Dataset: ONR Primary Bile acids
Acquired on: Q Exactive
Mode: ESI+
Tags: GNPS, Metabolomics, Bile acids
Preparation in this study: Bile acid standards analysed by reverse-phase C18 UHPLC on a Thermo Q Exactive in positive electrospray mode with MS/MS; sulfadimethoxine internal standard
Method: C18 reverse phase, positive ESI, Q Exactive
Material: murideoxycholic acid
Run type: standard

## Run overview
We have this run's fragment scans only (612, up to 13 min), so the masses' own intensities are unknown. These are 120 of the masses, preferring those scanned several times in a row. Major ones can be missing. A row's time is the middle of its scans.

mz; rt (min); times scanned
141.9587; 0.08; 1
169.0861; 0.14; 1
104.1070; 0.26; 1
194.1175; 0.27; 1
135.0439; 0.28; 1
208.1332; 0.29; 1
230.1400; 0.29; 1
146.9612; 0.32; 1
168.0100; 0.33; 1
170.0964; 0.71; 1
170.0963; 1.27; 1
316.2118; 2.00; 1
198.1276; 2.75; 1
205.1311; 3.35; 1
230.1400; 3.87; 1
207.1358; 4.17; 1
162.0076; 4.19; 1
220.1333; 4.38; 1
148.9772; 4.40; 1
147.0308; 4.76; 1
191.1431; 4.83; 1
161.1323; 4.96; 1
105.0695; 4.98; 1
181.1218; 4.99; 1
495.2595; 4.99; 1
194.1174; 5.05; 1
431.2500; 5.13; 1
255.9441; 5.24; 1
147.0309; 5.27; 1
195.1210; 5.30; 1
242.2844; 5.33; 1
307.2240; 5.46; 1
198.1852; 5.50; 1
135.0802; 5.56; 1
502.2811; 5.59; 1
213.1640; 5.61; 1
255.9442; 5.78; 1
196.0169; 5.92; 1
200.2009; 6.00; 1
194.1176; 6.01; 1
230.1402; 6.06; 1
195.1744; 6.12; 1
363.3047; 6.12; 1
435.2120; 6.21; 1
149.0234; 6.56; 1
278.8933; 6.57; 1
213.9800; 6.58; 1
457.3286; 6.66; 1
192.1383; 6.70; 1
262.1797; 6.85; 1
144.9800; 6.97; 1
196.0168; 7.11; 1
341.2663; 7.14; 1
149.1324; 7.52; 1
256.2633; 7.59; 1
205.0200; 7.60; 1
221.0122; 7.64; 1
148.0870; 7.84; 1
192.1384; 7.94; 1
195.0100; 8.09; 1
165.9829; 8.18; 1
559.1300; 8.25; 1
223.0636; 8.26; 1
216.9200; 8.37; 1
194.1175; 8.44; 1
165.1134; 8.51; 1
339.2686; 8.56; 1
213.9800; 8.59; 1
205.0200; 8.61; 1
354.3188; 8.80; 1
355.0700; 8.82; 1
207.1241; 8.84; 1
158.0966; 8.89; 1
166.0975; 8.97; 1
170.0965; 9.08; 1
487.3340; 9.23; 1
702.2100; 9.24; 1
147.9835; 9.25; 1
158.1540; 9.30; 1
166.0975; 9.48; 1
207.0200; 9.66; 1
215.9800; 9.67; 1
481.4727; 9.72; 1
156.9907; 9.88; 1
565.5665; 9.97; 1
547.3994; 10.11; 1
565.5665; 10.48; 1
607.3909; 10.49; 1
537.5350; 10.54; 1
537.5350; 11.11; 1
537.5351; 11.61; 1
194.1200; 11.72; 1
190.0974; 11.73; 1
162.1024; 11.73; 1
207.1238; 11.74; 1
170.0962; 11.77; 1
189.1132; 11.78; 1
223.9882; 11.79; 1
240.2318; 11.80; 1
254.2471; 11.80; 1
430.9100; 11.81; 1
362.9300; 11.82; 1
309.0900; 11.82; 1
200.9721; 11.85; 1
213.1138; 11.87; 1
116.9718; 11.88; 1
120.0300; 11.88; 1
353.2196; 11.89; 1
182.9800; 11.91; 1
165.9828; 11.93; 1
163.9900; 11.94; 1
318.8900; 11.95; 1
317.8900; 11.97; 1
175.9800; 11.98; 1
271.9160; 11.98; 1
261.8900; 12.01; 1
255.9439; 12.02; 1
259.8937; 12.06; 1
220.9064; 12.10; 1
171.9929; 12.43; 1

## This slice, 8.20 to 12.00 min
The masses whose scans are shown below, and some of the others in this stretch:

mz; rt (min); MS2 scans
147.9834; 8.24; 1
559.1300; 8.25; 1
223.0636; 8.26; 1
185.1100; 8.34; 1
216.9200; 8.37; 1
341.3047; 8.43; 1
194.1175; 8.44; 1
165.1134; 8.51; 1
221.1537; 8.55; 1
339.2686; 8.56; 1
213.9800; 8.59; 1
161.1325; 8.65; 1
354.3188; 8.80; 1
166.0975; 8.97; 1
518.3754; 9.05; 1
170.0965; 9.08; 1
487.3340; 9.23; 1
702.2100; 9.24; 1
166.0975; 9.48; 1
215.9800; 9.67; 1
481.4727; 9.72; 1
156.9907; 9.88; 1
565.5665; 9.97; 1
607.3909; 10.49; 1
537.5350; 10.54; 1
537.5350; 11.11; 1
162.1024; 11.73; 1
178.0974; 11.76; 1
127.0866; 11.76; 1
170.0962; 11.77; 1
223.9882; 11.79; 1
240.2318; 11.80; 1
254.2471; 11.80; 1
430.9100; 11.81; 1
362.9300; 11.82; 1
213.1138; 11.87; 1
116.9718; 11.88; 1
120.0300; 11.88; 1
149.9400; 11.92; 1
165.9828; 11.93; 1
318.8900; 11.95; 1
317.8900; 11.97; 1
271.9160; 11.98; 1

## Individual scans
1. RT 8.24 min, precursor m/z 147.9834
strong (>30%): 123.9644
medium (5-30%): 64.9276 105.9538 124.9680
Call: Likely inorganic or metal-containing ion.

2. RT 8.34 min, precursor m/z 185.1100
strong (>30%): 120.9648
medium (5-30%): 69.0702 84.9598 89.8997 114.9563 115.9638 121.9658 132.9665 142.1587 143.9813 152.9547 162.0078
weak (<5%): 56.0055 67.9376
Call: Formula: undetermined. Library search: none.

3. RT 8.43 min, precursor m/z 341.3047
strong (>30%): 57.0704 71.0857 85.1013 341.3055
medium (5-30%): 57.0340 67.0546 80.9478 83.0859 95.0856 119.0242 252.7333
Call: Ion formula C21H41O3+; adduct and structure open. Likely class: Glycerolipids.
Peak formulas, by exact mass: 57.0340 C3H5O+; 57.0704 C4H9+; 67.0546 C5H7+; 71.0857 C5H11+; 83.0859 C6H11+; 85.1013 C6H13+; 95.0856 C7H11+; 341.3055 precursor

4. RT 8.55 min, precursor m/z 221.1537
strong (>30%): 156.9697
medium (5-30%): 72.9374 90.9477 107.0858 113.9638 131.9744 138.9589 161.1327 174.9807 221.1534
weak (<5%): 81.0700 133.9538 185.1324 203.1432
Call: Ion formula probably C14H21O2+. This spectrum alone may not be enough to confirm it. Some main peaks are unassigned, so the spectrum may be mixed.

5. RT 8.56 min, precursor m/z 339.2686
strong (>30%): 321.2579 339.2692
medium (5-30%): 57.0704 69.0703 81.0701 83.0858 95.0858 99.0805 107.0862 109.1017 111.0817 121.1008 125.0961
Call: Level 4: C24H35O+.
Peak formulas, by exact mass: 57.0704 C4H9+; 69.0703 C5H9+; 81.0701 C6H9+; 83.0858 C6H11+; 95.0858 C7H11+; 99.0805 C6H11O+; 107.0862 C8H11+; 109.1017 C8H13+; 121.1008 C9H13+; 125.0961 C8H13O+; 321.2579 C24H33+ loss of H2O; 339.2692 precursor

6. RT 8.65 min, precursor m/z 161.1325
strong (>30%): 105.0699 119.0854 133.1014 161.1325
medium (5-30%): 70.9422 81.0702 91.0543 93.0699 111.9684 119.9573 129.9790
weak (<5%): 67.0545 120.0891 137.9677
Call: Ion formula C12H17+; adduct and structure open.
Ranked candidates for C12H18O [M+H-H2O]+: 6% CC1(C)C2CC=C(C3(O)CC3)C1C2; 6% 2-ethenyl-6-ethylidenebicyclo[2.2.2]octan-2-ol, C=CC1(O)CC2CCC1C(=CC)C2; 88% something else
Peak formulas, by exact mass: 67.0545 C5H7+ loss of C7H10; 81.0702 C6H9+ loss of C6H8; 91.0543 C7H7+ loss of C5H10; 93.0699 C7H9+ loss of C5H8; 105.0699 C8H9+ loss of C4H8; 119.0854 C9H11+ loss of C3H6; 133.1014 C10H13+ loss of C2H4; 161.1325 precursor

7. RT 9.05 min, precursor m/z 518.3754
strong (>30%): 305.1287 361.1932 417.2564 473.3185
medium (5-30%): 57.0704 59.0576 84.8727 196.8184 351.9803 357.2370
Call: Precursor loses C2H7N to 473.3185. Formula: undetermined. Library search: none.

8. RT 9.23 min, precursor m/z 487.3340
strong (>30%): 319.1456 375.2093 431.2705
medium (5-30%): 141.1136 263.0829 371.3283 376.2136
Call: Likely formula C30H47O3P ([M+H]+, ion C30H48O3P+). Likely class: Benzene and substituted derivatives.
Ranked candidates for C30H47O3P [M+H]+: 8% CCP(=O)(Oc1ccc(C(C)(C)C)cc1C(C)(C)C)Oc1ccc(C(C)(C)C)cc1C(C)(C)C (in silico); 6% bis(2,4-ditert-butyl-6-methylphenyl) hydrogen phosphite, Cc1cc(C(C)(C)C)cc(C(C)(C)C)c1OP(O)Oc1c(C)cc(C(C)(C)C)cc1C(C)(C)C; 4% bis(2,4-ditert-butylphenyl) ethyl phosphite, CCOP(Oc1ccc(C(C)(C)C)cc1C(C)(C)C)Oc1ccc(C(C)(C)C)cc1C(C)(C)C; 4% bis(2,6-ditert-butyl-4-methylphenyl) hydrogen phosphite, Cc1cc(C(C)(C)C)c(OP(O)Oc2c(C(C)(C)C)cc(C)cc2C(C)(C)C)c(C(C)(C)C)c1; 78% something else
Peak formulas, by exact mass: 263.0829 C14H16O3P+; 319.1456 C18H24O3P+ loss of C12H24; 375.2093 C22H32O3P+ loss of C8H16; 431.2705 C26H40O3P+ loss of C4H8

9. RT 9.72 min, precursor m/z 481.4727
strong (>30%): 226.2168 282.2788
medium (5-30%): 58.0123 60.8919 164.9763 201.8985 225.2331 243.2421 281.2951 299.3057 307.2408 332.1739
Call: Likely formula C30H60N2O2 ([M+H]+, ion C30H61N2O2+).
Ranked candidates for C30H60N2O2 [M+H]+: 18% CCCCCCCCCCCCCCCC(=O)NCCNC(=O)CCCCCCCCCCC (in silico); 82% something else
Peak formulas, by exact mass: 225.2331 C14H29N2+; 226.2168 C14H28NO+; 281.2951 C18H37N2+; 282.2788 C18H36NO+ loss of C12H25NO; 299.3057 C18H39N2O+ loss of C12H22O

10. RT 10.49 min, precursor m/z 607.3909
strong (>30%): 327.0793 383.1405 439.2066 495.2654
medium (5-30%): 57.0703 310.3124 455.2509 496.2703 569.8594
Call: Likely formula C38H55O4P ([M+H]+, ion C38H56O4P+).
Ranked candidates for C38H55O4P [M+H]+: 15% CC(C)(C)c1ccc(OP(=O)(Oc2ccc(C(C)(C)C)cc2C(C)(C)C)Oc2ccc(C(C)(C)C)cc2C(C)(C)C)cc1 (in silico); 6% (2-tert-butylphenyl) bis(2,4-ditert-butylphenyl) phosphate, CC(C)(C)c1ccc(OP(=O)(Oc2ccccc2C(C)(C)C)Oc2ccc(C(C)(C)C)cc2C(C)(C)C)c(C(C)(C)C)c1; 79% something else
Peak formulas, by exact mass: 57.0703 C4H9+; 383.1405 C22H24O4P+; 495.2654 C30H40O4P+ loss of C8H16

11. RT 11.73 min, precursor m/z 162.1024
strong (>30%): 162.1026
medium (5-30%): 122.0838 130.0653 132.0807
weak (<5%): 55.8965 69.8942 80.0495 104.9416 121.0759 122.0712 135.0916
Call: Ion formula probably C9H12N3+.
Ranked candidates for C9H11N3 [M+H]+: 15% 3-[methyl(pyridin-4-yl)amino]propanenitrile, CN(CCC#N)c1ccncc1; 85% something else
Peak formulas, by exact mass: 80.0495 C5H6N+ loss of C4H6N2; 121.0759 C7H9N2+ loss of C2H3N; 122.0712 C6H8N3+ loss of C3H4; 122.0838 C7H10N2+•; 135.0916 C8H11N2+ loss of HCN; 162.1026 precursor

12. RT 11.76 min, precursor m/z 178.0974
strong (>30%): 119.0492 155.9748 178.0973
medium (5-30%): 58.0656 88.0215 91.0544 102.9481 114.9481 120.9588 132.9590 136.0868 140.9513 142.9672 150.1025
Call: Ion formula probably C9H12N3O+. This spectrum alone may not be enough to confirm it.

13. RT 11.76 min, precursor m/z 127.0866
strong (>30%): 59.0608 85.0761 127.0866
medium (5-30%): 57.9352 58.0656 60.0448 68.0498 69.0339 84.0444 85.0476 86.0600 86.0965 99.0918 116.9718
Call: Likely formula C6H10N2O ([M+H]+, ion C6H11N2O+).
Ranked candidates for C6H10N2O [M+H]+: 45% 2,4-dimethyl-4,5-dihydro-1H-pyrimidin-6-one, CC1=NC(C)CC(=O)N1; 6% 2-methyl-1,4,5,6-tetrahydro-1,3-diazepin-7-one, CC1=NCCCC(=O)N1; 49% something else
Peak formulas, by exact mass: 58.0656 C3H8N+ loss of C3H3NO; 59.0608 C2H7N2+ loss of C4H4O; 60.0448 C2H6NO+ loss of C4H5N; 68.0498 C4H6N+ loss of C2H5NO; 69.0339 C4H5O+ loss of C2H6N2; 84.0444 C4H6NO+ loss of C2H5N; 85.0761 C4H9N2+ loss of C2H2O; 86.0600 C4H8NO+ loss of C2H3N; 99.0918 C5H11N2+ loss of CO; 127.0866 precursor

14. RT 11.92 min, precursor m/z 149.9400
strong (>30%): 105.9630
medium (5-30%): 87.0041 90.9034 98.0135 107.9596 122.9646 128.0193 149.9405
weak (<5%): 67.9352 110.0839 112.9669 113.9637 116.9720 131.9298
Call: Likely inorganic or metal-containing ion.

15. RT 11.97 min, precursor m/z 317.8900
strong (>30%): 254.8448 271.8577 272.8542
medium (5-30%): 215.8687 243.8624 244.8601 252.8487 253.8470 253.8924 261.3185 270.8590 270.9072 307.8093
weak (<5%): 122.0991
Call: Likely inorganic or metal-containing ion.

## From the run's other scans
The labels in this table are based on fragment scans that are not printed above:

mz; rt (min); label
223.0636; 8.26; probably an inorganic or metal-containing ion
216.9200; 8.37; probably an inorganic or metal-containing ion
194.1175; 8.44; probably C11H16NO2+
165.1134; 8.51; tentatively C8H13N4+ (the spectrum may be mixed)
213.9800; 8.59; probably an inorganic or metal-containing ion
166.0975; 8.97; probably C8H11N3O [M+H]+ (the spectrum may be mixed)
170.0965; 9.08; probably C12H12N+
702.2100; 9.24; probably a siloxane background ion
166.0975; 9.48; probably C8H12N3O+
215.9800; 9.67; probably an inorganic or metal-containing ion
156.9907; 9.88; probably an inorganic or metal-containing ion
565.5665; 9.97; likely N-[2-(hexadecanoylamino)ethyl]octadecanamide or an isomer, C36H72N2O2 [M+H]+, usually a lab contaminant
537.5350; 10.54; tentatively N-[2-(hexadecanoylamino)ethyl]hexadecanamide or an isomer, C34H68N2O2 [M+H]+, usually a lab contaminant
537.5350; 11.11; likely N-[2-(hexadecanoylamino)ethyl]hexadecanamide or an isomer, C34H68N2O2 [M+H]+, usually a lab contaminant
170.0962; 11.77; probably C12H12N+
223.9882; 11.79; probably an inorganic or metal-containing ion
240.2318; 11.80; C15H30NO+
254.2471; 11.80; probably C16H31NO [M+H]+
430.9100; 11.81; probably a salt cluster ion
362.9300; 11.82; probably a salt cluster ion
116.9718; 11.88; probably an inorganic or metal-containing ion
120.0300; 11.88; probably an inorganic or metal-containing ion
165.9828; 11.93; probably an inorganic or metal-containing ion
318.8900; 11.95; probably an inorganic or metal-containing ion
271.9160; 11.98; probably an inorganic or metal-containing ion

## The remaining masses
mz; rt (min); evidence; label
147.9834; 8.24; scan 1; probably an inorganic or metal-containing ion
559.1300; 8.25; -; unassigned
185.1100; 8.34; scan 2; unassigned
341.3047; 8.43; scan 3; C21H41O3+
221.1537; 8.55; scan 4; tentatively C14H21O2+ (the spectrum may be mixed)
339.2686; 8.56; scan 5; C24H35O+
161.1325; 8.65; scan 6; C12H17+
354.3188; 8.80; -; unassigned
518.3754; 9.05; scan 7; unassigned
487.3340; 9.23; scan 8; probably C30H47O3P [M+H]+
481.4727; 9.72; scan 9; probably C30H60N2O2 [M+H]+
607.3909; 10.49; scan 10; probably C38H55O4P [M+H]+
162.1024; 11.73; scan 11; tentatively C9H12N3+
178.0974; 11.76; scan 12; tentatively C9H12N3O+
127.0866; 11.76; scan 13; probably C6H10N2O [M+H]+
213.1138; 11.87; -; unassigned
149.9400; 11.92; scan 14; probably an inorganic or metal-containing ion
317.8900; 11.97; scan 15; probably an inorganic or metal-containing ion